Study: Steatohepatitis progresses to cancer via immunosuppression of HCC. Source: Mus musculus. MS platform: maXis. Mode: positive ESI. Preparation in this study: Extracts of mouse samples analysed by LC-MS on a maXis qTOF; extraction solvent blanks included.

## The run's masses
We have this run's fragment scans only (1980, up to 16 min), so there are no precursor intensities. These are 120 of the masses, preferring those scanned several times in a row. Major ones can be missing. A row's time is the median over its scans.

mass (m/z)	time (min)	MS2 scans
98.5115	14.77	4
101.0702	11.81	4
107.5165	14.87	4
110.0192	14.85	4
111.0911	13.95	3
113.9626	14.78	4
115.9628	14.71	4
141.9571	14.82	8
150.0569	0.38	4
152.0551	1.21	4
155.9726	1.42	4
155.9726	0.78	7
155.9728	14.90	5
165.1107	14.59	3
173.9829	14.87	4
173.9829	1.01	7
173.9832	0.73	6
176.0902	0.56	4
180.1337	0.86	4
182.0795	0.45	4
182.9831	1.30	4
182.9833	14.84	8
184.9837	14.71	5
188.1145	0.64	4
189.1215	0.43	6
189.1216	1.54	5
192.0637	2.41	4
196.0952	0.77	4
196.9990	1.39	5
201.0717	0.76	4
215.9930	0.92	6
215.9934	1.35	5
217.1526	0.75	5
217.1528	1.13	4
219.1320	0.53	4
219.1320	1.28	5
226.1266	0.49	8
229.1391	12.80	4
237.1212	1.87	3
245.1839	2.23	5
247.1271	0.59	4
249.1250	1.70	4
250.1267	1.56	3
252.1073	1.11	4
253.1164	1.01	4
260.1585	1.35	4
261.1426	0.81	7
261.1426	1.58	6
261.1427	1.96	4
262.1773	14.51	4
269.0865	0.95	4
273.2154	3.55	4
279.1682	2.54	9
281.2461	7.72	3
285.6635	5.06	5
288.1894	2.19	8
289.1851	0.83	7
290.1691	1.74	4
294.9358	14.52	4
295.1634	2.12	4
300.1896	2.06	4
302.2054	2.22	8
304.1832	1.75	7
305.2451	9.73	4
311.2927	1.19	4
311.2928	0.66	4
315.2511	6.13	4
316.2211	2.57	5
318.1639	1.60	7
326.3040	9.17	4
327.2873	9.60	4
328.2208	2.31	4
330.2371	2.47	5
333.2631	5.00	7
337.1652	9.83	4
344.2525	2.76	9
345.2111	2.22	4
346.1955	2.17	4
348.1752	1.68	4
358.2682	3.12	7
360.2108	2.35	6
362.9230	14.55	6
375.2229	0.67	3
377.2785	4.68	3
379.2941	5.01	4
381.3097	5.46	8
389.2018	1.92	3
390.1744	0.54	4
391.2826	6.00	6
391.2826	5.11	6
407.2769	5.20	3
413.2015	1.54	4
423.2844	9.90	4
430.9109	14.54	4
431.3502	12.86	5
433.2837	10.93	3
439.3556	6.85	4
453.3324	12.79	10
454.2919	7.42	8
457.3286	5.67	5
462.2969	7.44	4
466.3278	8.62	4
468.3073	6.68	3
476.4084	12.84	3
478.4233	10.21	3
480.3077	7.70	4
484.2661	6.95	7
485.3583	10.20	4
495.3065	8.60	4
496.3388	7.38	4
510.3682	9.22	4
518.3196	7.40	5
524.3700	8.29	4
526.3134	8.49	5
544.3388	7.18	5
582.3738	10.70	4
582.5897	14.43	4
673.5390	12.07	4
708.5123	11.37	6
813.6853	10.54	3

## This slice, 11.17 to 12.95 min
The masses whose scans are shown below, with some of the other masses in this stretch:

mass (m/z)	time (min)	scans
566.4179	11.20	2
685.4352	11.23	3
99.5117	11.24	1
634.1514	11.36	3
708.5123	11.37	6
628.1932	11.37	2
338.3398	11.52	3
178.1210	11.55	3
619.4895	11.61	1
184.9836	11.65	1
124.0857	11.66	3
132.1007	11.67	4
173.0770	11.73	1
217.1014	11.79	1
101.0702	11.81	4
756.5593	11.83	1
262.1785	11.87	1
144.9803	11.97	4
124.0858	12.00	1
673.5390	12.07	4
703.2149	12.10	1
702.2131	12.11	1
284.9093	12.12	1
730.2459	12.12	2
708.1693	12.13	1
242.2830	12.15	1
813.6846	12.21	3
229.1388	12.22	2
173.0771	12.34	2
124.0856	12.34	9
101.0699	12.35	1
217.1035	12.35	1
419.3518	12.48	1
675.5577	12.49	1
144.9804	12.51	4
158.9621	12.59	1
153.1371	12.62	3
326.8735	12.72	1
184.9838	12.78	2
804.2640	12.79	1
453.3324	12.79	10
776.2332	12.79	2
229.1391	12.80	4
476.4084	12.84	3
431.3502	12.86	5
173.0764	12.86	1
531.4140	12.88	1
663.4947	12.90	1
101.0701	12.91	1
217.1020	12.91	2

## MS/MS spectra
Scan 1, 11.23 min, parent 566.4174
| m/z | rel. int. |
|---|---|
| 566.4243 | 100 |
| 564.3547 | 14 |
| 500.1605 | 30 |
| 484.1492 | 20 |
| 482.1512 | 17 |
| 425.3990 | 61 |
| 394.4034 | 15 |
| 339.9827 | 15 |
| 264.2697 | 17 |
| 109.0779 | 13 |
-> Precursor ion composition C29H61NO7P+; no structure assigned.

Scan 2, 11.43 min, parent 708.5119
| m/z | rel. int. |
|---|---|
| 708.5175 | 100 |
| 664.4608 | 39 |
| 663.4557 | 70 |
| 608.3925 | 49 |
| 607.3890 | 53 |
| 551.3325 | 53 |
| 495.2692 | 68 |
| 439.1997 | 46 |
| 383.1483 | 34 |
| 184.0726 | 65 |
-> Neutral losses: C2H7N to 663.4557. Tentatively the lipid PS O-31:0 (C37H74NO9P, [M+H]+).

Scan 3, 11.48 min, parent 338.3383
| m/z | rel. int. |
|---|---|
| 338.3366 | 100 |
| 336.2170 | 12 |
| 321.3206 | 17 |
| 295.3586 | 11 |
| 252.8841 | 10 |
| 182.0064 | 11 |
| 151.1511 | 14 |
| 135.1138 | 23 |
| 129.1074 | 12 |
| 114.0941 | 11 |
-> The ion is C22H44NO+. A better scan would help confirm this.

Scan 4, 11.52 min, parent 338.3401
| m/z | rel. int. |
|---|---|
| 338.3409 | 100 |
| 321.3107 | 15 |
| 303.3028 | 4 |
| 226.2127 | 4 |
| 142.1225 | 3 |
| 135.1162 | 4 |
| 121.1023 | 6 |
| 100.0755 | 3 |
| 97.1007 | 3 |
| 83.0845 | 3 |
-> Neutral losses: H2O + NH3 to 303.3028. Tentatively the lipid FA 22:1 amide (C22H43NO, [M+H]+).

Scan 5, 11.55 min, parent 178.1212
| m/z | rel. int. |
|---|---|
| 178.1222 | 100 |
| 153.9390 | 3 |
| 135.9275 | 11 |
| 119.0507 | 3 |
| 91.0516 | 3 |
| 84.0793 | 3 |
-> The ion is C11H16NO+. A better scan would help confirm this.

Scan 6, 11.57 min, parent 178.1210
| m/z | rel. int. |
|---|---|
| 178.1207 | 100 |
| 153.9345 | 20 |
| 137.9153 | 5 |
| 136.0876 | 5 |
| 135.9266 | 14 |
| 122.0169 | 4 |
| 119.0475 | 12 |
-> Neutral losses: C3H9N to 119.0475. The ion is C11H16NO+.

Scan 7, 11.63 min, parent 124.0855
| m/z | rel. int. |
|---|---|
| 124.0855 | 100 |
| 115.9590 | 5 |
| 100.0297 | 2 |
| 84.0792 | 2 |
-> The ion is C6H10N3+. A better scan would help confirm this.

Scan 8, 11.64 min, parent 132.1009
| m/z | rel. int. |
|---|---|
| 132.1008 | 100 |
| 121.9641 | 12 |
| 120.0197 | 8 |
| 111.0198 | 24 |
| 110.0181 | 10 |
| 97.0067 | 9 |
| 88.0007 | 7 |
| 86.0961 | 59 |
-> Neutral losses: CH2O2 to 86.0961. The ion is C6H14NO2+. A better scan would help confirm this.

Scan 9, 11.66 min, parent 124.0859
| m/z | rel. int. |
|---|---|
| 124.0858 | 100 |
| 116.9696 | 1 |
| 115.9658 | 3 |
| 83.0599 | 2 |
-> The ion is C6H10N3+. A better scan would help confirm this.

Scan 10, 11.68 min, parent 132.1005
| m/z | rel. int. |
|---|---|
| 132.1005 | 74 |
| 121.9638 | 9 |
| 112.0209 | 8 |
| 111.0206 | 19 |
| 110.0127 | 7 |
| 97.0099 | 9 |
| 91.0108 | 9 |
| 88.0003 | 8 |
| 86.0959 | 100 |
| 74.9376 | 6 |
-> Neutral losses: CH2O2 to 86.0959. [M+H]+ of C6H13NO2; a weak lead is Leucine, CC(C)CC(N)C(=O)O or something close to it. Likely class: Carboxylic acids and derivatives. A better scan would help confirm this.

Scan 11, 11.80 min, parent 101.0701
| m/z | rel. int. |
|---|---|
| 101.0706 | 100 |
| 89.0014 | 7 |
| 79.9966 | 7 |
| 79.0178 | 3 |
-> Ion formula probably C4H9N2O+. A better scan would help confirm this.

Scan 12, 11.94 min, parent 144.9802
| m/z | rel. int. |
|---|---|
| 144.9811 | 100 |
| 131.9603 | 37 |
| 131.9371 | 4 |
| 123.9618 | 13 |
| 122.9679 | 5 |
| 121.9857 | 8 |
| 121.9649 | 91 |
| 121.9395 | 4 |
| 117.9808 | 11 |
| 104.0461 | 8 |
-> Likely inorganic or metal-containing ion.

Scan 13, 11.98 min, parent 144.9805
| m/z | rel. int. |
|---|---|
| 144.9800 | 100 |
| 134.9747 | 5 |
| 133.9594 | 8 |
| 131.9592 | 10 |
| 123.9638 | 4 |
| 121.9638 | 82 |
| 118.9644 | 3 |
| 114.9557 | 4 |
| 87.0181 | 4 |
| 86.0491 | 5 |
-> Likely inorganic or metal-containing ion.

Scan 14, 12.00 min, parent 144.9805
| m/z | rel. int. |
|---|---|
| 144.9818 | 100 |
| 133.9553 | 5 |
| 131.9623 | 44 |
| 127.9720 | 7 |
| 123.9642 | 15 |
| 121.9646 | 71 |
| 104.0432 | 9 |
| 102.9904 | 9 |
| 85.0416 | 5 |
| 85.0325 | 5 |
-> Likely inorganic or metal-containing ion.

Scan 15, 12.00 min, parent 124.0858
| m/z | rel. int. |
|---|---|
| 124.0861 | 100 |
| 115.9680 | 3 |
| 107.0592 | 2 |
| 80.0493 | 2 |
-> Neutral losses: NH3 to 107.0592. Likely formula C6H9N3 ([M+H]+, ion C6H10N3+).
Structure candidates for C6H9N3 [M+H]+, most likely first:
- benzene-1,2,4-triamine, Nc1ccc(N)c(N)c1 40%
- benzene-1,2,3-triamine, Nc1cccc(N)c1N 9%
- pyridin-3-ylmethanediamine, NC(N)c1cccnc1 3%
- none of these 48%

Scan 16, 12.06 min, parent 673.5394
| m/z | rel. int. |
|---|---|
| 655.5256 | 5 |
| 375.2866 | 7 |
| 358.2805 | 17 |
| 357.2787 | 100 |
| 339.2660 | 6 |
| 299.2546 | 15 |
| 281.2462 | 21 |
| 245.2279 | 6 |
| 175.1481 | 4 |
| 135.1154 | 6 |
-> [M+H]+ of C42H72O6; probably CCCCCCCCC=CCCCCCCCC(=O)OC1CCC2(C)C(C1)CC(O)C1C2CC(O)C2(C)C(C(C)CCC(=O)O)CCC12 or a near isomer. Likely class: Steroids and steroid derivatives.

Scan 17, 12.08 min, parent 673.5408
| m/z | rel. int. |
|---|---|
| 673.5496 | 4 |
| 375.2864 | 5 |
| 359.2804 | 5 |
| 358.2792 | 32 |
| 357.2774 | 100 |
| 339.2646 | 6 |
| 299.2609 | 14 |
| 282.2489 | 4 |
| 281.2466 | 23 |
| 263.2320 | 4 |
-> [M+H]+ of C42H72O6; probably CCCCCCCCC=CCCCCCCCC(=O)OC1CCC2(C)C(C1)CC(O)C1C2CC(O)C2(C)C(C(C)CCC(=O)O)CCC12 or a near isomer. Likely class: Steroids and steroid derivatives. A better scan would help confirm this.

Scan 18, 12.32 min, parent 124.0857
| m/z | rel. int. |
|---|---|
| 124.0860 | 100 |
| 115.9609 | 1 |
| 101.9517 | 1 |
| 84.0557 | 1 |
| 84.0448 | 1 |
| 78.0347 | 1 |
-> Likely formula C6H9N3 ([M+H]+, ion C6H10N3+).

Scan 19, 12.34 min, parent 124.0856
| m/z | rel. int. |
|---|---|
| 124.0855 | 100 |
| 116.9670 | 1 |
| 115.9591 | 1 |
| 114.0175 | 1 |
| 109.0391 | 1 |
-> Ion formula probably C6H10N3+.

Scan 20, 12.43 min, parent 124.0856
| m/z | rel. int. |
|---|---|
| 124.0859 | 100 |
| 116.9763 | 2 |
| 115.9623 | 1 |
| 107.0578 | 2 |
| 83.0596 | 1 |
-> The ion is C6H10N3+. A better scan would help confirm this.

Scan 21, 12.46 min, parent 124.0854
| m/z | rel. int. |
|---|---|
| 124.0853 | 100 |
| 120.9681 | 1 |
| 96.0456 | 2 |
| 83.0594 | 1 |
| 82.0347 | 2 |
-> Ion formula probably C6H10N3+.

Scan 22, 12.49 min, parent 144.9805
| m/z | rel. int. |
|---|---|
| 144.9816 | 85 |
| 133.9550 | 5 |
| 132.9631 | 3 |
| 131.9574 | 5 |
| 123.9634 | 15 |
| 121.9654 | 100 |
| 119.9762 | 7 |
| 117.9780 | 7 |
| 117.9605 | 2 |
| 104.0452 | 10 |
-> Likely inorganic or metal-containing ion.

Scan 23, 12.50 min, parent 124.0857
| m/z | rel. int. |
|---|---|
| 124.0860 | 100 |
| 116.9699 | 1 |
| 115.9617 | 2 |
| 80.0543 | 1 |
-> Ion formula probably C6H10N3+.

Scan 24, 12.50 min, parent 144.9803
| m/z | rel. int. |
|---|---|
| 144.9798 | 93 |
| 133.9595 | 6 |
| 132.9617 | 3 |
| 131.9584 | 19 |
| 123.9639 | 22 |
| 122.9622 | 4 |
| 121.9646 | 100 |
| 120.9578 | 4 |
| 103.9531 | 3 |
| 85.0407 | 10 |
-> Likely inorganic or metal-containing ion.

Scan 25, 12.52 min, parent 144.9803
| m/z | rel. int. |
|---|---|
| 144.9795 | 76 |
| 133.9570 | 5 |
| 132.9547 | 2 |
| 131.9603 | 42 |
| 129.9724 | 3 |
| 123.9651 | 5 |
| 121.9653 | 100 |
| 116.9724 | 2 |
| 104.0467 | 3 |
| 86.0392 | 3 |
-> Likely inorganic or metal-containing ion.

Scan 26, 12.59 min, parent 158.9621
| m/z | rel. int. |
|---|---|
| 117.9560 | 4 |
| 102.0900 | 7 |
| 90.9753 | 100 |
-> Likely salt cluster ion.

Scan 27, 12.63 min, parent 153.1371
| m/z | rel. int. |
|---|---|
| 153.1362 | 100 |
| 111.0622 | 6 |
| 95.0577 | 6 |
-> The ion is C9H17N2+. A better scan would help confirm this.

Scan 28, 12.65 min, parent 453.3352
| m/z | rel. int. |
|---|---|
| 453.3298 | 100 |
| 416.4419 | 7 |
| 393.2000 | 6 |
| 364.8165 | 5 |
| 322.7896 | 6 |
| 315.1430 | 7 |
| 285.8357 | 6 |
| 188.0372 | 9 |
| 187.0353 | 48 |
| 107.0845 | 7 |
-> Ion formula probably C30H45O3+. A better scan would help confirm this.

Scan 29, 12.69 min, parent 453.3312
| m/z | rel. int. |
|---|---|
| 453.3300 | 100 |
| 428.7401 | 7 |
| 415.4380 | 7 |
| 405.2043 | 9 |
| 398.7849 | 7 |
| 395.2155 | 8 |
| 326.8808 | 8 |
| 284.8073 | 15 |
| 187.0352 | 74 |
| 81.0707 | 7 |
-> Ion formula probably C30H45O3+. A better scan would help confirm this.

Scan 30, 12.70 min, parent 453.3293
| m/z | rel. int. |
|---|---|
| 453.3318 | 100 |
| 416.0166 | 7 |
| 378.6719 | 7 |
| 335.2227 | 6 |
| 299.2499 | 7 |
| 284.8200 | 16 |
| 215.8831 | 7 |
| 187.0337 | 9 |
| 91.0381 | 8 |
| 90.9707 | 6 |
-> Ion formula probably C30H45O3+. A better scan would help confirm this.

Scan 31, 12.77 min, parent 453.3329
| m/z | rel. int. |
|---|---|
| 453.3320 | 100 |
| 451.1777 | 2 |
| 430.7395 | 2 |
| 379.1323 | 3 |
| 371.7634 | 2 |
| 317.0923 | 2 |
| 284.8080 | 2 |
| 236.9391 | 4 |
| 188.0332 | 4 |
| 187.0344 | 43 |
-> Ion formula probably C30H45O3+. A better scan would help confirm this.

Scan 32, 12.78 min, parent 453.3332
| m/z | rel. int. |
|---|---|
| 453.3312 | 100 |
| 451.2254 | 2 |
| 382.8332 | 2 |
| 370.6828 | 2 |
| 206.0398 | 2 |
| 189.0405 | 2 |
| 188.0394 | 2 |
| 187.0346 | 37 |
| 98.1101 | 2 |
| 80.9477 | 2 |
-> Ion formula probably C30H45O3+. A better scan would help confirm this.

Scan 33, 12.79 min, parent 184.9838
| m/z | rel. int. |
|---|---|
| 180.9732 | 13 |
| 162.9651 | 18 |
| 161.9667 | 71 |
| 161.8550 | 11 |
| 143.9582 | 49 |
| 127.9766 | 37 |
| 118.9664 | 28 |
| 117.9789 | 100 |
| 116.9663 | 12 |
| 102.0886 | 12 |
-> Likely inorganic or metal-containing ion.

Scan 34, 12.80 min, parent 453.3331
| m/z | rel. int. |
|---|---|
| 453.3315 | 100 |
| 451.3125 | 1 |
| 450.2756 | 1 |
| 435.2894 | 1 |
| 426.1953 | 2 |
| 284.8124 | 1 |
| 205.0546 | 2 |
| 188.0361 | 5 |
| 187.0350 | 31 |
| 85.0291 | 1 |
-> Ion formula probably C30H45O3+. A better scan would help confirm this.

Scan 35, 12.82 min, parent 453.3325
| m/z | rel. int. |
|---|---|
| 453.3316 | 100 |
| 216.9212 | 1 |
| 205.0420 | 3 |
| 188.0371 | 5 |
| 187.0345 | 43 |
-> Ion formula probably C28H46NaO3+.
Structure candidates for C28H46O3 [M+Na]+, most likely first:
- Cc1c(O)cc2c(c1C=O)OC(C)(CCCC(C)CCCC(C)CCCC(C)C)CC2 11%
- Cc1cc(O)c(C=O)c2c1OC(C)(CCCC(C)CCCC(C)CCCC(C)C)CC2 10%
- CC(=O)c1c(O)ccc2c1OC(C)(CCCC(C)CCCC(C)CCCC(C)C)CC2 6%
- CC(=O)c1cc2c(cc1O)OC(C)(CCCC(C)CCCC(C)CCCC(C)C)CC2 4%
- none of these 69%

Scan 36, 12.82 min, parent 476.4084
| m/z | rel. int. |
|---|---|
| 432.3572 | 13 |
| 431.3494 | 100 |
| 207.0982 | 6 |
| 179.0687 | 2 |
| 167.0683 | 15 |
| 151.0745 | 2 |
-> Neutral losses: C2H7N to 431.3494. Ion formula probably C30H54NO3+. A better scan would help confirm this.

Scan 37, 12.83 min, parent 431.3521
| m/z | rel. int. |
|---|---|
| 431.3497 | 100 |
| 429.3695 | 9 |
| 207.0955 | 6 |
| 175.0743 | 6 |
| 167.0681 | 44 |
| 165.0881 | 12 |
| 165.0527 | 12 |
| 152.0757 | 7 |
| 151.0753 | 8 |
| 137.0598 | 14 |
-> Ion formula probably C28H47O3+. A better scan would help confirm this.
Structure candidates for C28H46O3 [M+H]+, most likely first:
- CC1=C(C)C2=C(CCC(C)(CCCC(C)CCCC(C)CCCC(C)C)O2)C(=O)C1=O 7%
- CC(=CCC1=C(O)C(C)=C(C)C(=O)C1=O)CCCC(C)CCCC(C)CCCC(C)C 4%
- Cc1c(O)cc2c(c1C)OC(C)(CCCC(C)CCCC(C)CCCC(C)C)CC2=O 3%
- none of these 86%

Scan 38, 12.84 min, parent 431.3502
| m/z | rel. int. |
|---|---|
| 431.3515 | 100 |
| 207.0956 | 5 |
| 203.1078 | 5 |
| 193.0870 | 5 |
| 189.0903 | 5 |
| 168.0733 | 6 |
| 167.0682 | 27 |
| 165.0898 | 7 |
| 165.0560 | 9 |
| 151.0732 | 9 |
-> Ion formula probably C28H47O3+.
Structure candidates for C28H46O3 [M+H]+, most likely first:
- CC1=C(C)C2=C(CCC(C)(CCCC(C)CCCC(C)CCCC(C)C)O2)C(=O)C1=O 11%
- CC(=CCC1=C(O)C(C)=C(C)C(=O)C1=O)CCCC(C)CCCC(C)CCCC(C)C 6%
- Cc1c(O)cc2c(c1C)OC(C)(CCCC(C)CCCC(C)CCCC(C)C)CC2=O 5%
- Cc1c(O)cc2c(c1C=O)OC(C)(CCCC(C)CCCC(C)CCCC(C)C)CC2 3%
- none of these 75%

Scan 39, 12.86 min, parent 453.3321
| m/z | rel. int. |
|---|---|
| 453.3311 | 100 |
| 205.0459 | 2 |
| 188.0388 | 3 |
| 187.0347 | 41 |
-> Ion formula probably C28H46NaO3+.
Structure candidates for C28H46O3 [M+Na]+, most likely first:
- Cc1c(O)cc2c(c1C=O)OC(C)(CCCC(C)CCCC(C)CCCC(C)C)CC2 11%
- Cc1cc(O)c(C=O)c2c1OC(C)(CCCC(C)CCCC(C)CCCC(C)C)CC2 10%
- CC(=O)c1c(O)ccc2c1OC(C)(CCCC(C)CCCC(C)CCCC(C)C)CC2 6%
- CC(=O)c1cc2c(cc1O)OC(C)(CCCC(C)CCCC(C)CCCC(C)C)CC2 4%
- none of these 69%

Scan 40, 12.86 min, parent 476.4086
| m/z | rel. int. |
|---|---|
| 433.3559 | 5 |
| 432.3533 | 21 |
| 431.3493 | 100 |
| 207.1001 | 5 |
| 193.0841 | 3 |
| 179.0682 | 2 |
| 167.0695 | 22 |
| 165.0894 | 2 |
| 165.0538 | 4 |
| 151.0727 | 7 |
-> Neutral losses: C2H7N to 431.3493. Ion formula probably C30H54NO3+. A better scan would help confirm this.

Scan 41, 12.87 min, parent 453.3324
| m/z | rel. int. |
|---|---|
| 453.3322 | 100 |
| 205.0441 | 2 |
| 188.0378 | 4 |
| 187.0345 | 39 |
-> Ion formula probably C28H46NaO3+.
Structure candidates for C28H46O3 [M+Na]+, most likely first:
- Cc1c(O)cc2c(c1C=O)OC(C)(CCCC(C)CCCC(C)CCCC(C)C)CC2 11%
- Cc1cc(O)c(C=O)c2c1OC(C)(CCCC(C)CCCC(C)CCCC(C)C)CC2 10%
- CC(=O)c1c(O)ccc2c1OC(C)(CCCC(C)CCCC(C)CCCC(C)C)CC2 6%
- CC(=O)c1cc2c(cc1O)OC(C)(CCCC(C)CCCC(C)CCCC(C)C)CC2 4%
- none of these 69%

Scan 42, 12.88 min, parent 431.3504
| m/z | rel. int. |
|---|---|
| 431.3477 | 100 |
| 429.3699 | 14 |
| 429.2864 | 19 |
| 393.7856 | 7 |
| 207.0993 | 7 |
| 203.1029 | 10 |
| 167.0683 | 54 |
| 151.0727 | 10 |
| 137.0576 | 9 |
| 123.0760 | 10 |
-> Ion formula probably C28H47O3+. A better scan would help confirm this.
Structure candidates for C28H46O3 [M+H]+, most likely first:
- CC1=C(C)C2=C(CCC(C)(CCCC(C)CCCC(C)CCCC(C)C)O2)C(=O)C1=O 7%
- CC(=CCC1=C(O)C(C)=C(C)C(=O)C1=O)CCCC(C)CCCC(C)CCCC(C)C 4%
- Cc1c(O)cc2c(c1C)OC(C)(CCCC(C)CCCC(C)CCCC(C)C)CC2=O 3%
- none of these 86%

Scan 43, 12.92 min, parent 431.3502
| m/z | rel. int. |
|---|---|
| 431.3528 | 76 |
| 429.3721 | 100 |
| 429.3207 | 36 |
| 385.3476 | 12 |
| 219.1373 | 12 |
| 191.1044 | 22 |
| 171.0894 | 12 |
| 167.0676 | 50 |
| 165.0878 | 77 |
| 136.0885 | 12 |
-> Neutral losses: CH2O2 to 385.3476. Ion formula probably C28H47O3+. A better scan would help confirm this.

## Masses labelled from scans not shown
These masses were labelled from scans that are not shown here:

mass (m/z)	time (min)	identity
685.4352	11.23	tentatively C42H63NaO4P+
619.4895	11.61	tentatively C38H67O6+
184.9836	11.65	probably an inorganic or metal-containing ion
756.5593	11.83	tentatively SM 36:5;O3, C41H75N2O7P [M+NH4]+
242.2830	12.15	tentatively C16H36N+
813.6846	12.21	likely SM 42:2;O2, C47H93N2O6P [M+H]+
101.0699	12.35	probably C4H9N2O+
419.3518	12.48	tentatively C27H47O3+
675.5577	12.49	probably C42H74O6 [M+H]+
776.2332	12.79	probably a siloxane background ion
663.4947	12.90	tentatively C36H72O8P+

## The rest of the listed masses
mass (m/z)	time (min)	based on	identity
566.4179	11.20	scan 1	C29H61NO7P+
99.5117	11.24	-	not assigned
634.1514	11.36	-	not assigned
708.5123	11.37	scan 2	tentatively PS O-31:0, C37H74NO9P [M+H]+
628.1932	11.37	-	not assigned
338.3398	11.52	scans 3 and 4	tentatively FA 22:1 amide, C22H43NO [M+H]+, usually a lab contaminant
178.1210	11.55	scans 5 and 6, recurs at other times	probably C11H16NO+ (perhaps background, or a peak's tail)
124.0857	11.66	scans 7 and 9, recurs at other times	probably C6H10N3+ (perhaps background, or a peak's tail)
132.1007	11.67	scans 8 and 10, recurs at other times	tentatively Leucine or an isomer, C6H13NO2 [M+H]+ (perhaps background, or a peak's tail)
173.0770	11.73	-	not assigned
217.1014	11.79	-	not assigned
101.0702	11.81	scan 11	tentatively C4H9N2O+
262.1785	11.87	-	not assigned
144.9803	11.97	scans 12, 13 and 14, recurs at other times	probably an inorganic or metal-containing ion (perhaps background, or a peak's tail)
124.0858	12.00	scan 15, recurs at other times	probably C6H9N3 [M+H]+ (perhaps background, or a peak's tail)
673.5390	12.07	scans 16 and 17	likely CCCCCCCCC=CCCCCCCCC(=O)OC1CCC2(C)C(C1)CC(O)C1C2CC(O)C2(C)C(C(C)CCC(=O)O)CCC12 or an isomer, C42H72O6 [M+H]+
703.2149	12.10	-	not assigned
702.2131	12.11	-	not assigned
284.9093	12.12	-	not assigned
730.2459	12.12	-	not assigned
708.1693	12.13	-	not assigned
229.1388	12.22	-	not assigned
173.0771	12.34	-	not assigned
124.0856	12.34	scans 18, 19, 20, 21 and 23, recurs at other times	probably C6H9N3 [M+H]+ (perhaps background, or a peak's tail)
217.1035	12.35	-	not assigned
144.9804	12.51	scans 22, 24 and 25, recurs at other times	probably an inorganic or metal-containing ion (perhaps background, or a peak's tail)
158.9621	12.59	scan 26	probably a salt cluster ion
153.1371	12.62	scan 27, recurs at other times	probably C9H17N2+ (perhaps background, or a peak's tail)
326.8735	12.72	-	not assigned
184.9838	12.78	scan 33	probably an inorganic or metal-containing ion
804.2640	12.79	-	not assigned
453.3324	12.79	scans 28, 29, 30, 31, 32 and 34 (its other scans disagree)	tentatively C30H45O3+
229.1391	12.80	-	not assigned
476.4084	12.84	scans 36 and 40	tentatively C30H54NO3+
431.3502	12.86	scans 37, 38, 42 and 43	tentatively C28H47O3+
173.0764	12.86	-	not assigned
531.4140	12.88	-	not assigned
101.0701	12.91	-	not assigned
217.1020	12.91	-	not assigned